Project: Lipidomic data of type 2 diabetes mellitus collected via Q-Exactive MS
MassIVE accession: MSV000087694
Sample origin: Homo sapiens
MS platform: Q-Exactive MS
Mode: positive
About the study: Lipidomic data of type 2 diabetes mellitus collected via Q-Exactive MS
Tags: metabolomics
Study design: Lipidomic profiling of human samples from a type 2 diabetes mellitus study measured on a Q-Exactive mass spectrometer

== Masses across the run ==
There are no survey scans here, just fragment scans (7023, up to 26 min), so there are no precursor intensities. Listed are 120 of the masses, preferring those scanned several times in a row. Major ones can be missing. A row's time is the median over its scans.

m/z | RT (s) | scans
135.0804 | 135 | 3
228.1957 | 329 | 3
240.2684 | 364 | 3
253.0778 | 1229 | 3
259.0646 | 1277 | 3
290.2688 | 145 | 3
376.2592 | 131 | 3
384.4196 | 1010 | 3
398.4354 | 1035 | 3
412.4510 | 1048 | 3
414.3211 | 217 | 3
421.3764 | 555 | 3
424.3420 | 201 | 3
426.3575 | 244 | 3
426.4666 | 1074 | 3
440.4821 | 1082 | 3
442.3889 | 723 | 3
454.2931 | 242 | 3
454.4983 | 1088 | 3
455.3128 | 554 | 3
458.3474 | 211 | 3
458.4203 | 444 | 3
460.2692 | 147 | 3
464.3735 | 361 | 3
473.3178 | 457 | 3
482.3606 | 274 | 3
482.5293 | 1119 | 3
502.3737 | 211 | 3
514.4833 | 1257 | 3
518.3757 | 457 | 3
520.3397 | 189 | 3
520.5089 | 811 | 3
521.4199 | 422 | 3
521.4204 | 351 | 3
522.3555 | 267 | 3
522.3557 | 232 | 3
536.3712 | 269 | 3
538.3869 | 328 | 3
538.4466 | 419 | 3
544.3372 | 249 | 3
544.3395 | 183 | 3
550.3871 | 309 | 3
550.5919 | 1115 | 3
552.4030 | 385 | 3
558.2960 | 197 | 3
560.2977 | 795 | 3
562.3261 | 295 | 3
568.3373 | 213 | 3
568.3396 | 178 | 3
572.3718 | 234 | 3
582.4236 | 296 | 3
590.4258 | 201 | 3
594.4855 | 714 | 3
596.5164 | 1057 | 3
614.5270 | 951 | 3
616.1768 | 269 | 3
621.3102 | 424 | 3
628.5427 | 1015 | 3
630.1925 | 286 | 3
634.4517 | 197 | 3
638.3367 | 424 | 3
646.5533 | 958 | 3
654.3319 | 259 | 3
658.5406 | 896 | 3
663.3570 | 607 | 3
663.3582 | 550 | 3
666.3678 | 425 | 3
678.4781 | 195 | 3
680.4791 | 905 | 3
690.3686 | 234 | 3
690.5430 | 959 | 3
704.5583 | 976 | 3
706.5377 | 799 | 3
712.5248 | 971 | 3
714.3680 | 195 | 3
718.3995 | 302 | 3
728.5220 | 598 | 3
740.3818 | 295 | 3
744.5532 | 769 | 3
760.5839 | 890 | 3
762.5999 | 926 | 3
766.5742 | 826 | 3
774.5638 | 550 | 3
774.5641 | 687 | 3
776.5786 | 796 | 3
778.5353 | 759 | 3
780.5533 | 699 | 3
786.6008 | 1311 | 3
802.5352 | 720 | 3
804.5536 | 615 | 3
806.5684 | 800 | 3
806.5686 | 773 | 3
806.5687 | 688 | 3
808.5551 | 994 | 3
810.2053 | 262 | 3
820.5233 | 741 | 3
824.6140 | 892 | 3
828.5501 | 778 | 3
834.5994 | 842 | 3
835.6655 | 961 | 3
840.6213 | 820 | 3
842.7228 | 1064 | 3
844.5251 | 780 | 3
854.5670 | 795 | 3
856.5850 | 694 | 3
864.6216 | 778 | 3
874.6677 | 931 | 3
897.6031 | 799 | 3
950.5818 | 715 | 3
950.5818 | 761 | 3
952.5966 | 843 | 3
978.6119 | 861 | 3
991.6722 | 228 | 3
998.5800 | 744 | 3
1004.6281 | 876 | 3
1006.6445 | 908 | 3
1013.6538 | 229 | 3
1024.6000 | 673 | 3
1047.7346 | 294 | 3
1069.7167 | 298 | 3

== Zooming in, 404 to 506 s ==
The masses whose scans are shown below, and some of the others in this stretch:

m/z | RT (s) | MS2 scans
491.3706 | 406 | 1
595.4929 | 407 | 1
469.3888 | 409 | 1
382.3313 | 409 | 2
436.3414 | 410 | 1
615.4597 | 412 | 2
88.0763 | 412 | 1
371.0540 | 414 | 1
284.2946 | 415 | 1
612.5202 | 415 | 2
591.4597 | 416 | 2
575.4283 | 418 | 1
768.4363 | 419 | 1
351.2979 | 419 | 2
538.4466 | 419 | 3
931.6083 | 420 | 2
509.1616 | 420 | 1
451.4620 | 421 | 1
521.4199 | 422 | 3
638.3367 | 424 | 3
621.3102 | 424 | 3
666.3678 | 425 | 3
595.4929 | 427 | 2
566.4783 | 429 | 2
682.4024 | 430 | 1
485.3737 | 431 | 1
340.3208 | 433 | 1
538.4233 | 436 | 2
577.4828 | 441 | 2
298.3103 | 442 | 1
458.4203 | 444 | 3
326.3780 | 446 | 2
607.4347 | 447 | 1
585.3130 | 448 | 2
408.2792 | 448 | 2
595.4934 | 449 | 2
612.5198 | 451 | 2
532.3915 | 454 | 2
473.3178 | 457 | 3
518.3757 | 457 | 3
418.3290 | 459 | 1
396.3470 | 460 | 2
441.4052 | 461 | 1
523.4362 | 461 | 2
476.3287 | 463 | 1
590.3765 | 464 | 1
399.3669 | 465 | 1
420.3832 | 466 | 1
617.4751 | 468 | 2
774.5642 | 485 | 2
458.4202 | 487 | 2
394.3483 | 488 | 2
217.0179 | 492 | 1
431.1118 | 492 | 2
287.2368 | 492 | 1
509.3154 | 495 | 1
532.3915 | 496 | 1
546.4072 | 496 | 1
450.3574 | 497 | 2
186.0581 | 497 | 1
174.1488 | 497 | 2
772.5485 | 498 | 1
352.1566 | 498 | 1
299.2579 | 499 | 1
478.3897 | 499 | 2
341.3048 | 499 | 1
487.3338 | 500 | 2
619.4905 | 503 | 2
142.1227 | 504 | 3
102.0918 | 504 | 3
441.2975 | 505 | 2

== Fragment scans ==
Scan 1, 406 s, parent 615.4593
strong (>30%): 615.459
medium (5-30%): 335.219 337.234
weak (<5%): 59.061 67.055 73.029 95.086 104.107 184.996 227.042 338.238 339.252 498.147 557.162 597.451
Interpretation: Ion formula probably C36H64NaO6+.

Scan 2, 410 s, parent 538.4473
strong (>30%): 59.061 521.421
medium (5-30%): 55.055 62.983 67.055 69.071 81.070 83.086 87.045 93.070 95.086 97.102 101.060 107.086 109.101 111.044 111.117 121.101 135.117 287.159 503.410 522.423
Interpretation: Ion formula probably C32H60NO5+. This scan alone may not settle the call.
Fragment ions:
- 55.055 C4H7+
- 67.055 C5H7+
- 69.071 C5H9+
- 81.070 C6H9+
- 83.086 C6H11+
- 87.045 C4H7O2+
- 93.070 C7H9+
- 95.086 C7H11+
- 97.102 C7H13+
- 101.060 C5H9O2+
- 107.086 C8H11+
- 109.101 C8H13+
- 111.044 C6H7O2+
- 111.117 C8H15+
- 121.101 C9H13+
- 135.117 C10H15+
- 503.410 C32H55O4+ (H2O + NH3 lost)
- 521.421 C32H57O5+ (NH3 lost)

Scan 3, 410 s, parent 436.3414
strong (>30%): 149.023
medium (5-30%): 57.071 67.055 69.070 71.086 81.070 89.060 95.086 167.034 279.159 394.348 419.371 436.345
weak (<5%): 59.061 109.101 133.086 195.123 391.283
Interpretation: C26H46NO4+; most likely C26H42O4 as [M+NH4]+. No structure assigned. Class: Benzene and substituted derivatives.
Fragment ions:
- 57.071 C4H9+
- 67.055 C5H7+
- 69.070 C5H9+
- 71.086 C5H11+
- 81.070 C6H9+
- 95.086 C7H11+
- 149.023 C8H5O3+
- 167.034 C8H7O4+
- 436.345 C26H46NO4+ precursor

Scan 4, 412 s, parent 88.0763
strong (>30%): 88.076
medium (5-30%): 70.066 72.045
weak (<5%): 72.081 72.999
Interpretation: C4H10NO+; most likely C4H9NO as [M+H]+. No structure assigned.
Fragment ions:
- 70.066 C4H8N+ (H2O lost)
- 72.045 C3H6NO+ (CH4 lost)
- 88.076 C4H10NO+ precursor

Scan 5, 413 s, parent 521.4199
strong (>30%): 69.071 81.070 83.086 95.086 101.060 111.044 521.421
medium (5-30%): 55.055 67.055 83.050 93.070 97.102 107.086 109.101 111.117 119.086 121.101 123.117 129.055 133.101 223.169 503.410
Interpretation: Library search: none. Formula: undetermined. Neutral losses: H2O to 503.410. By mass alone: 133.101 C10H13+, 129.055 C6H9O3+, 123.117 C9H15+, 121.101 C9H13+, 119.086 C9H11+, 111.117 C8H15+, 111.044 C6H7O2+, 109.101 C8H13+, 107.086 C8H11+, 101.060 C5H9O2+, 97.102 C7H13+, 95.086 C7H11+, 93.070 C7H9+, 83.086 C6H11+, 83.050 C5H7O+, 81.070 C6H9+, 69.071 C5H9+, 67.055 C5H7+.

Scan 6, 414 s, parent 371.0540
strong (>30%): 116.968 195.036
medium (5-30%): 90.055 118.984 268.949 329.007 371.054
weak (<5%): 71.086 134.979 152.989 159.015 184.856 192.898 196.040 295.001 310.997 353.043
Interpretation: Reads as metal adduct ion.

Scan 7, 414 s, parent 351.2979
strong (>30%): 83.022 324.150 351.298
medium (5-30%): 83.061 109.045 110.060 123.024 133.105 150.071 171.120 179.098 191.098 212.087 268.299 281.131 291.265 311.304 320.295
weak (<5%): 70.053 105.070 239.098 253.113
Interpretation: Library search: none. Formula: undetermined. By mass alone: 110.060 C6H8NO+, 83.061 C4H7N2+.

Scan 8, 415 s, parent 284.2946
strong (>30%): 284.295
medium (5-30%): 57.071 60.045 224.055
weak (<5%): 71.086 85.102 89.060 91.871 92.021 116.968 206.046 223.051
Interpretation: C18H38NO+; most likely C18H37NO as [M+H]+. No structure assigned.
Fragment ions:
- 57.071 C4H9+
- 60.045 C2H6NO+
- 71.086 C5H11+
- 85.102 C6H13+
- 284.295 C18H38NO+ precursor
Possible structures for C18H37NO [M+H]+ (probability):
- 0.24 N-hexadecylacetamide, CCCCCCCCCCCCCCCCNC(C)=O
- 0.76 other

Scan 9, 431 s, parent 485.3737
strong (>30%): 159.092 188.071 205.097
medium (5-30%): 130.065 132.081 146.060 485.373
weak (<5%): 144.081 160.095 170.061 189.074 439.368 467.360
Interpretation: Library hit: C(CCCCCCCCC)CCCCCCCCC(=O)NC(Cc1c[nH]c2ccccc12)C(=O)O; C30H48N2O3; [M+H]+. Branching and double-bond position are not determined by this spectrum.
Fragment ions:
- 130.065 C9H8N+
- 132.081 C9H10N+
- 144.081 C10H10N+
- 146.060 C9H8NO+
- 159.092 C10H11N2+
- 170.061 C11H8NO+
- 188.071 C11H10NO2+
- 205.097 C11H13N2O2+
- 439.368 C29H47N2O+ (CH2O2 lost)
- 485.373 C30H49N2O3+ precursor

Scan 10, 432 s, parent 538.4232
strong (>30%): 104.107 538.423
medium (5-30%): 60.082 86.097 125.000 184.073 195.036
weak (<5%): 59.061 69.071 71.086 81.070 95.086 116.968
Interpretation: The ion is C28H61NO6P+. Class: Glycerophospholipids.
Fragment ions:
- 60.082 C3H10N+
- 86.097 C5H12N+
- 104.107 C5H14NO+
- 125.000 C2H6O4P+
- 184.073 C5H15NO4P+
- 538.423 C28H61NO6P+ precursor

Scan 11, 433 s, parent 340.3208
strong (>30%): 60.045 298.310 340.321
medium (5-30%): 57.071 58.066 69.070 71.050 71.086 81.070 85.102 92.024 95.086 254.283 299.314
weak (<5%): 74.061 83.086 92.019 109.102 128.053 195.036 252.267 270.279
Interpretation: The ion is C21H42NO2+.
Fragment ions:
- 57.071 C4H9+
- 58.066 C3H8N+
- 60.045 C2H6NO+
- 69.070 C5H9+
- 71.050 C4H7O+
- 71.086 C5H11+
- 74.061 C3H8NO+
- 81.070 C6H9+
- 83.086 C6H11+
- 85.102 C6H13+
- 95.086 C7H11+
- 109.102 C8H13+
- 340.321 C21H42NO2+ precursor

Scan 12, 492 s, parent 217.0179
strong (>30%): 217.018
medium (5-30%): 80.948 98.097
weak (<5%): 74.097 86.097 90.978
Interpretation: Reads as inorganic or metal-containing ion. This scan alone may not settle the call.

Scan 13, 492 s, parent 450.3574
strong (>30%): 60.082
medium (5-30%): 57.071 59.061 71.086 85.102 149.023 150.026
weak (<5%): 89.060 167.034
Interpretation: Ion formula probably C27H48NO4+. Another ion of the same compound would help confirm this.
Fragment ions:
- 57.071 C4H9+
- 71.086 C5H11+
- 85.102 C6H13+
- 149.023 C8H5O3+

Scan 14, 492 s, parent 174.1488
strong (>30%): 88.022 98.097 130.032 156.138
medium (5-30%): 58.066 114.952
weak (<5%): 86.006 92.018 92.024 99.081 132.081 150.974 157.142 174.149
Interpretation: The ion is C9H20NO2+.
Fragment ions:
- 58.066 C3H8N+
- 98.097 C6H12N+ (C3H8O2 lost)
- 156.138 C9H18NO+ (H2O lost)
- 174.149 C9H20NO2+ precursor

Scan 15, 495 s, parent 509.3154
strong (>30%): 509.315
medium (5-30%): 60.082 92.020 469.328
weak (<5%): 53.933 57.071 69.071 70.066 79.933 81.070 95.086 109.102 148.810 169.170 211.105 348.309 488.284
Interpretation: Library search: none. Formula: undetermined. By mass alone: 169.170 C10H21N2+, 109.102 C8H13+, 95.086 C7H11+, 70.066 C4H8N+.

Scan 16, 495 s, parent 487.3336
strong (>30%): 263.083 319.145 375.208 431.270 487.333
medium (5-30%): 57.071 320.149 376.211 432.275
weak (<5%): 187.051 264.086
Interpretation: C30H48O3P+; most likely C30H47O3P as [M+H]+. No structure assigned.

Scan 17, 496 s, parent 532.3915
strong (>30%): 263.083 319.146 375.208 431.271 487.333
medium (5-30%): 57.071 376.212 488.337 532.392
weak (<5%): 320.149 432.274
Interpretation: The ion is C32H55NO3P+.

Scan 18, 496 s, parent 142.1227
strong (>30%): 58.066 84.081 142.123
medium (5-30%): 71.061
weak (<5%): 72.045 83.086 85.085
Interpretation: C8H16NO+; most likely C8H15NO as [M+H]+. No structure assigned.
Fragment ions:
- 58.066 C3H8N+ (C5H8O lost)
- 72.045 C3H6NO+ (C5H10 lost)
- 84.081 C5H10N+ (C3H6O lost)
- 142.123 C8H16NO+ precursor

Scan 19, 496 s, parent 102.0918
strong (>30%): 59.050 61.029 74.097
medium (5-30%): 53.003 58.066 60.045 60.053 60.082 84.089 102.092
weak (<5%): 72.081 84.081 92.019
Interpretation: Ion formula probably C5H12NO+.
Fragment ions:
- 58.066 C3H8N+ (C2H4O lost)
- 59.050 C3H7O+ (C2H5N lost)
- 60.045 C2H6NO+ (C3H6 lost)
- 60.082 C3H10N+ (C2H2O lost)
- 72.081 C4H10N+ (CH2O lost)
- 74.097 C4H12N+ (CO lost)
- 102.092 C5H12NO+ precursor

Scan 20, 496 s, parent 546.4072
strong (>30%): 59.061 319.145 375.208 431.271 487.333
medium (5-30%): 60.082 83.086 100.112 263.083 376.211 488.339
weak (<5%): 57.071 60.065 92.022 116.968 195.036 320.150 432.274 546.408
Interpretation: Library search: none. Formula: undetermined. By mass alone: 100.112 C6H14N+, 83.086 C6H11+.

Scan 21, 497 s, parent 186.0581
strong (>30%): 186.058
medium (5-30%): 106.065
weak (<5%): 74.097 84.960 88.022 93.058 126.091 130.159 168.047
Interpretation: Ion formula probably C8H12NO2S+.
Fragment ions:
- 88.022 C3H6NS+ (C5H6O2 lost)
- 93.058 C6H7N+•
- 106.065 C7H8N+ (CH4O2S lost)
- 168.047 C8H10NOS+ (H2O lost)
- 186.058 C8H12NO2S+ precursor

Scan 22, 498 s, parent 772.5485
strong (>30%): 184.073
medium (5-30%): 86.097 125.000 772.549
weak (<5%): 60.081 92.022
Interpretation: Likely the lipid PC 34:3;O (C42H78NO9P, [M+H]+).
Fragment ions:
- 86.097 C5H12N+
- 125.000 C2H6O4P+
- 184.073 C5H15NO4P+
- 772.549 C42H79NO9P+ precursor

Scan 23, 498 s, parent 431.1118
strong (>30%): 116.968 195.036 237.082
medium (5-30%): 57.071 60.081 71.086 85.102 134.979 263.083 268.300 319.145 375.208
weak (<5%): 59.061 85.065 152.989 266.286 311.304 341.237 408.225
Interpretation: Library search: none. Formula: undetermined. By mass alone: 85.102 C6H13+, 71.086 C5H11+, 60.081 C3H10N+, 57.071 C4H9+.

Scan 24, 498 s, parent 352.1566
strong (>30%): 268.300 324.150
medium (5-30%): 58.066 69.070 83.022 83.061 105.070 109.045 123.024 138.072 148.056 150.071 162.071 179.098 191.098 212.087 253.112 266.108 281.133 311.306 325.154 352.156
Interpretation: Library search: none. Formula: undetermined. By mass alone: 105.070 C8H9+, 83.061 C4H7N2+, 69.070 C5H9+.

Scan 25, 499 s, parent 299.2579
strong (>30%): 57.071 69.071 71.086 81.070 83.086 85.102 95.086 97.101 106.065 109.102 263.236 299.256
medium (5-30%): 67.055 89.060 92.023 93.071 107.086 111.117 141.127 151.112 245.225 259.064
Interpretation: The ion is C18H35O3+.
Fragment ions:
- 57.071 C4H9+
- 67.055 C5H7+
- 69.071 C5H9+
- 71.086 C5H11+
- 81.070 C6H9+
- 83.086 C6H11+
- 85.102 C6H13+
- 93.071 C7H9+
- 95.086 C7H11+
- 97.101 C7H13+
- 107.086 C8H11+
- 109.102 C8H13+
- 111.117 C8H15+
- 141.127 C9H17O+
- 151.112 C10H15O+
- 299.256 C18H35O3+ precursor
Possible structures (probability):
- 0.25 FA 18:1+1O, CCCCCCCCC1OC1CCCCCCCC(=O)O as [M+H]+
- 0.05 9,10-Dihydroxystearic acid, CCCCCCCCC(O)C(O)CCCCCCCC(=O)O as [M+H-H2O]+
- 0.70 other

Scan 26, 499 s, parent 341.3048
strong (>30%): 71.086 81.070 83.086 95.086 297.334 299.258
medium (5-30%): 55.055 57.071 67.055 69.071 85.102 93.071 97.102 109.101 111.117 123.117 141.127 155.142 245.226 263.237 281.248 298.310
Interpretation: C21H41O3+; most likely C21H40O3 as [M+H]+. No structure assigned.
Fragment ions:
- 55.055 C4H7+
- 57.071 C4H9+
- 67.055 C5H7+
- 69.071 C5H9+
- 71.086 C5H11+
- 81.070 C6H9+
- 83.086 C6H11+
- 85.102 C6H13+
- 93.071 C7H9+
- 95.086 C7H11+
- 97.102 C7H13+
- 109.101 C8H13+
- 111.117 C8H15+
- 123.117 C9H15+
- 141.127 C9H17O+
- 263.237 C18H31O+
- 281.248 C18H33O2+ (C3H8O lost)

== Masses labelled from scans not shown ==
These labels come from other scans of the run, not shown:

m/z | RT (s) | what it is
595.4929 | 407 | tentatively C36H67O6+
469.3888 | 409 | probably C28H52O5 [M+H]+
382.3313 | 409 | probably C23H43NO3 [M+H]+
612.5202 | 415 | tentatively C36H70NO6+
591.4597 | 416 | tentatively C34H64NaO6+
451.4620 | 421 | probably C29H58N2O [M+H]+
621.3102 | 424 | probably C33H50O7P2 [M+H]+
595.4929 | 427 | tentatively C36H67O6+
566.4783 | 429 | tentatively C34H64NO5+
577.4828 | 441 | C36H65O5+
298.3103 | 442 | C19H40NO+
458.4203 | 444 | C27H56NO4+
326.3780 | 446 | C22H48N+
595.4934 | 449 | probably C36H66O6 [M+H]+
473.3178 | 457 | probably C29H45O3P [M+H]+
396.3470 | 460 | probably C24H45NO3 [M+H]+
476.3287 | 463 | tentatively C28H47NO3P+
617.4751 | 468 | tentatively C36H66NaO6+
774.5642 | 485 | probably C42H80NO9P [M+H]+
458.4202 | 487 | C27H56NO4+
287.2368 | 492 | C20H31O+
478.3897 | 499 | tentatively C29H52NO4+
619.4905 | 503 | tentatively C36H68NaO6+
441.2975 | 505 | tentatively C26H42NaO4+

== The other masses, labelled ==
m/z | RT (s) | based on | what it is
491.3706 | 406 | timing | probably [M+Na]+ of the molecule that gives 469.3888 (C28H52O5)
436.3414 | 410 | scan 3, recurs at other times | probably C26H42O4 [M+NH4]+ (perhaps background, or a peak's tail)
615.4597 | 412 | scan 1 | tentatively C36H64NaO6+
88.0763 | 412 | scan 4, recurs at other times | probably C4H9NO [M+H]+ (perhaps background, or a peak's tail)
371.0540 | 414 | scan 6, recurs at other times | probably a metal adduct ion (perhaps background, or a peak's tail)
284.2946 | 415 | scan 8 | probably C18H37NO [M+H]+
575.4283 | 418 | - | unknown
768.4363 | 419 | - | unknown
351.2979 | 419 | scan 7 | unknown
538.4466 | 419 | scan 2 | tentatively C32H60NO5+
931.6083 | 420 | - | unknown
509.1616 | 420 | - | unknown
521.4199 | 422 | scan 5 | unknown
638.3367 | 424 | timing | probably [M+NH4]+ of the molecule that gives 621.3102 (C33H50O7P2)
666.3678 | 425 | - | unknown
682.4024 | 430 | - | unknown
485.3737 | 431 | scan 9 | putatively CCCCCCCCCCCCCCCCCCC(=O)NC(Cc1c[nH]c2ccccc12)C(=O)O or an isomer, C30H48N2O3 [M+H]+
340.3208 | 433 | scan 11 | C21H42NO2+
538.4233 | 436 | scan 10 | C28H61NO6P+
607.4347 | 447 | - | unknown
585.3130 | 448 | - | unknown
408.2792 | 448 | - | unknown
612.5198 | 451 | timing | probably [M+NH4]+ of the molecule that gives 595.4934 (C36H66O6)
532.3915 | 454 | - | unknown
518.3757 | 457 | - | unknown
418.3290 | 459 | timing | probably [M+Na]+ of the molecule that gives 396.3470 (C24H45NO3)
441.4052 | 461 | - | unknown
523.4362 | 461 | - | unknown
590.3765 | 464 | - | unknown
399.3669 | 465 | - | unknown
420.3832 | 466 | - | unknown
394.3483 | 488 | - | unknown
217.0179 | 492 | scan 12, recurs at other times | probably an inorganic or metal-containing ion (perhaps background, or a peak's tail)
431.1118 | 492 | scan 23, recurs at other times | unknown (perhaps background, or a peak's tail)
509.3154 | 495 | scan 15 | unknown
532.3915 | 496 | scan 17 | probably C32H55NO3P+
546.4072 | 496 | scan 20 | unknown
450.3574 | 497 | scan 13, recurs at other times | tentatively C27H48NO4+ (perhaps background, or a peak's tail)
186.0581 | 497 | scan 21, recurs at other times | tentatively C8H12NO2S+ (perhaps background, or a peak's tail)
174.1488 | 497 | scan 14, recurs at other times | C9H20NO2+ (perhaps background, or a peak's tail)
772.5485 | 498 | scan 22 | likely PC 34:3;O, C42H78NO9P [M+H]+
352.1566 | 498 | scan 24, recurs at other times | unknown (perhaps background, or a peak's tail)
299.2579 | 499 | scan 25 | C18H35O3+
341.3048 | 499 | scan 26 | probably C21H40O3 [M+H]+
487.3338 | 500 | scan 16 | probably C30H47O3P [M+H]+
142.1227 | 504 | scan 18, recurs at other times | probably C8H15NO [M+H]+ (perhaps background, or a peak's tail)
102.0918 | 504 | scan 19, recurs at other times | tentatively C5H12NO+ (perhaps background, or a peak's tail)

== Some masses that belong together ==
- At 409 s, 2 masses probably come from one molecule, C28H52O5: 469.3888 [M+H]+ and 491.3706 [M+Na]+.
- At 424 s, 2 masses probably come from one molecule, C33H50O7P2: 621.3102 [M+H]+ and 638.3367 [M+NH4]+.
- At 449 s, 2 masses probably come from one molecule, C36H66O6: 595.4934 [M+H]+ and 612.5198 [M+NH4]+.
- At 460 s, 2 masses probably come from one molecule, C24H45NO3: 396.3470 [M+H]+ and 418.3290 [M+Na]+.